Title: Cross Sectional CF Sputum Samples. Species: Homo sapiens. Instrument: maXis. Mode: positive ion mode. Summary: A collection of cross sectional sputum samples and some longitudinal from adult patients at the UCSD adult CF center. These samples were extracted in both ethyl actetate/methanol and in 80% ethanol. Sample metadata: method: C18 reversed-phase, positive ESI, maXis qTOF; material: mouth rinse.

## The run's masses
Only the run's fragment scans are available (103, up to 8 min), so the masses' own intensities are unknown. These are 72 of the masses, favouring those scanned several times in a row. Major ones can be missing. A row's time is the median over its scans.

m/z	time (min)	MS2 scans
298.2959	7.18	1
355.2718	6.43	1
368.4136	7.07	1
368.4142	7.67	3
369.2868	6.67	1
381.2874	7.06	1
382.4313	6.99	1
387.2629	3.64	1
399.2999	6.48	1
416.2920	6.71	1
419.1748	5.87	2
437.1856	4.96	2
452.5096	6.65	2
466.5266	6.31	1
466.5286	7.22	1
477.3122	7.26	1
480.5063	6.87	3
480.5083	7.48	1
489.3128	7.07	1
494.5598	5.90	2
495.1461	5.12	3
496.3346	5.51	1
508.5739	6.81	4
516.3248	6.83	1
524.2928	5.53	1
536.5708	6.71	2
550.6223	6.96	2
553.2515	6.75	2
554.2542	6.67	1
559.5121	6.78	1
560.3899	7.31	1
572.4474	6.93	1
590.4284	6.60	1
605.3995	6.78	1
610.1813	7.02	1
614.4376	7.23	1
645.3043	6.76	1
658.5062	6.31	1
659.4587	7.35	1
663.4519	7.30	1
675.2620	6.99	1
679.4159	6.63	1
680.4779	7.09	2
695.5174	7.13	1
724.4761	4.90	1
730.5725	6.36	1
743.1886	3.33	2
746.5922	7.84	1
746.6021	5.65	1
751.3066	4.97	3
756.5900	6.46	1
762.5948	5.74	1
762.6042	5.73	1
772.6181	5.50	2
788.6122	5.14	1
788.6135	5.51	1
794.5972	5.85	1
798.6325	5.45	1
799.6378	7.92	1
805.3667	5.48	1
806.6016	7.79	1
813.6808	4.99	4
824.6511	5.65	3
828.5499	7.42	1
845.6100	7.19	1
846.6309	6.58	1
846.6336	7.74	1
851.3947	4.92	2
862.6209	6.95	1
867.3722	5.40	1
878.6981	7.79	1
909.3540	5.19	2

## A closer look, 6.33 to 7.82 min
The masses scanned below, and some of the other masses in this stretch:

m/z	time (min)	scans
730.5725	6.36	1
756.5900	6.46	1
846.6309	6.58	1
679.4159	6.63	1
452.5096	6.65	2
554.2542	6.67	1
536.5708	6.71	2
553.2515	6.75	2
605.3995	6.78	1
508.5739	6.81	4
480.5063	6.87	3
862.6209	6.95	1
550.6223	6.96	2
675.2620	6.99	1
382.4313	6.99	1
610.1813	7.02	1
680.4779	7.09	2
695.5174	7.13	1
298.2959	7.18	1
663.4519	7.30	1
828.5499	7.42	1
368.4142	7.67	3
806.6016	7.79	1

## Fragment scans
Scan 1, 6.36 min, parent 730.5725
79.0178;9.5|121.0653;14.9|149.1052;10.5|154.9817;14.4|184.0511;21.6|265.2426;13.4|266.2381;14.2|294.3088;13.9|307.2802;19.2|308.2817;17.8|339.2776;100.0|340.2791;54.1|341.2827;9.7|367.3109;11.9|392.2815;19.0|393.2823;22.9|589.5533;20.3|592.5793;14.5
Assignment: A weak lead: PE O-36:2, C41H80NO7P, [M+H]+.
Fragment ions: m/z 589.5533 C39H73O3+ (C2H8NO4P lost); m/z 392.2815 C23H38NO4+; m/z 121.0653 C8H9O+; m/z 79.0178 C5H3O+

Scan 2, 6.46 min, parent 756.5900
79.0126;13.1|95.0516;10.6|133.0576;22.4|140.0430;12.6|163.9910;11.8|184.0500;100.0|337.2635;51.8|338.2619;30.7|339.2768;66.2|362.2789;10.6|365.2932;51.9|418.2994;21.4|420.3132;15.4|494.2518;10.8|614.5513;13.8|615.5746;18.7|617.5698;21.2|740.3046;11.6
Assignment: A weak lead: PE O-38:3, C43H82NO7P, [M+H]+.
Fragment ions: m/z 615.5746 C41H75O3+ (C2H8NO4P lost); m/z 614.5513 C40H72NO3+; m/z 420.3132 C25H42NO4+; m/z 365.2932 C22H39NO3+•; m/z 362.2789 C23H38O3+•

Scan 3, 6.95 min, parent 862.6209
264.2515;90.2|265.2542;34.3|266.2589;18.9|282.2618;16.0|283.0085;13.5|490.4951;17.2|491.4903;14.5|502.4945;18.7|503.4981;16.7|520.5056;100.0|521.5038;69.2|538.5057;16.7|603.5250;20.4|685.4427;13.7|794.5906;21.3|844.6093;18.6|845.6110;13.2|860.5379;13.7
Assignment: Best ion formula, uncertain: C46H88NO13+.

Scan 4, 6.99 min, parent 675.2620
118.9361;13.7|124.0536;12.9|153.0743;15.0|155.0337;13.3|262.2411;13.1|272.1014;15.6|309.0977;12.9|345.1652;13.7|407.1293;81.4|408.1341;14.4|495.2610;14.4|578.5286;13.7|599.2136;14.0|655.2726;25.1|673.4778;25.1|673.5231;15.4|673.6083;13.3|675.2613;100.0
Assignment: Best ion formula, uncertain: C32H44NaO14+.

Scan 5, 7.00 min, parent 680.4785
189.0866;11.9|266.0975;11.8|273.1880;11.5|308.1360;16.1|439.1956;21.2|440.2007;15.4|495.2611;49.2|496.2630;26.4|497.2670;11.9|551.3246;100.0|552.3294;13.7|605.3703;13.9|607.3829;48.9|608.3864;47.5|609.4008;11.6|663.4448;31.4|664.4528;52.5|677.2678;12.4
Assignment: Best ion formula, uncertain: C42H67NO4P+.
Fragment ions: m/z 664.4528 C41H63NO4P+ (CH4 lost); m/z 608.3864 C37H55NO4P+ (C5H12 lost); m/z 551.3246 C34H48O4P+ (C8H19N lost); m/z 496.2630 C29H39NO4P+ (C13H28 lost); m/z 440.2007 C25H31NO4P+; m/z 266.0975 C20H12N+

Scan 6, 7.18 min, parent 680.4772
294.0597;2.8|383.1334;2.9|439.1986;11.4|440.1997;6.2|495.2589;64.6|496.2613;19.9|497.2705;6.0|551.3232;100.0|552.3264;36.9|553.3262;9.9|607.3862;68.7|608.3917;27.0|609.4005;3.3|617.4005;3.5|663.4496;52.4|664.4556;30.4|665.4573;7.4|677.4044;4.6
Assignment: Best ion formula, uncertain: C42H67NO4P+. This scan alone may not settle the call.

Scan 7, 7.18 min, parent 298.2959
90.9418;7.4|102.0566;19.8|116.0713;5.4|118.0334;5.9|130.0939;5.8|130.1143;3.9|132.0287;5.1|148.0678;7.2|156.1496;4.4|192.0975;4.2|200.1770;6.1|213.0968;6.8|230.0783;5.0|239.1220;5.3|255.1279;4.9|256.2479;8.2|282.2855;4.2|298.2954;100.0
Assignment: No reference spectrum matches. Formula: undetermined. Mass differences fit C3H6 to 256.2479.

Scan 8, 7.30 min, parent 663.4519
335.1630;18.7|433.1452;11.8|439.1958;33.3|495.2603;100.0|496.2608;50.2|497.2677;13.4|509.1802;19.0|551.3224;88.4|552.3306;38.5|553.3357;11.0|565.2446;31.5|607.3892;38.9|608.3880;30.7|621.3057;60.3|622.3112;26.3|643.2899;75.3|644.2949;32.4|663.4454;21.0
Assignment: The ion is C42H64O4P+. Some main peaks are unassigned, so the spectrum may be mixed.

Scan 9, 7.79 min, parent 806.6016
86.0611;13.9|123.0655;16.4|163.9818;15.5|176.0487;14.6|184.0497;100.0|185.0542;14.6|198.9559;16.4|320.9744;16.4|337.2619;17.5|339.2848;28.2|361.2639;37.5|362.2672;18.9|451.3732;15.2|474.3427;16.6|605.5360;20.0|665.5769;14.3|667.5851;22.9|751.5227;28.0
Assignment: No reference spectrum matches. Formula: undetermined. By mass alone: 86.0611 C4H8NO+.

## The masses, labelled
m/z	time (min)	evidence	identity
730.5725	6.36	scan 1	tentatively PE O-36:2, C41H80NO7P [M+H]+
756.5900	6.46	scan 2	tentatively PE O-38:3, C43H82NO7P [M+H]+
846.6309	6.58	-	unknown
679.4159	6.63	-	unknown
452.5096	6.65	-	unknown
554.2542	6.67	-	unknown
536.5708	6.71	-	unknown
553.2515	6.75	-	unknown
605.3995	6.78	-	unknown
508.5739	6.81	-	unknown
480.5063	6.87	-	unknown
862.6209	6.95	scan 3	tentatively C46H88NO13+
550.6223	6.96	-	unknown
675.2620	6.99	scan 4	tentatively C32H44NaO14+
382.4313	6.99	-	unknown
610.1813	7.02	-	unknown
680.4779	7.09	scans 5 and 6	tentatively C42H67NO4P+
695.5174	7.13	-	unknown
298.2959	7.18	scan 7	unknown
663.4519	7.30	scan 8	probably C42H64O4P+ (the spectrum may be mixed)
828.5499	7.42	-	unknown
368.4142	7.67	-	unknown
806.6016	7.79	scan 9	unknown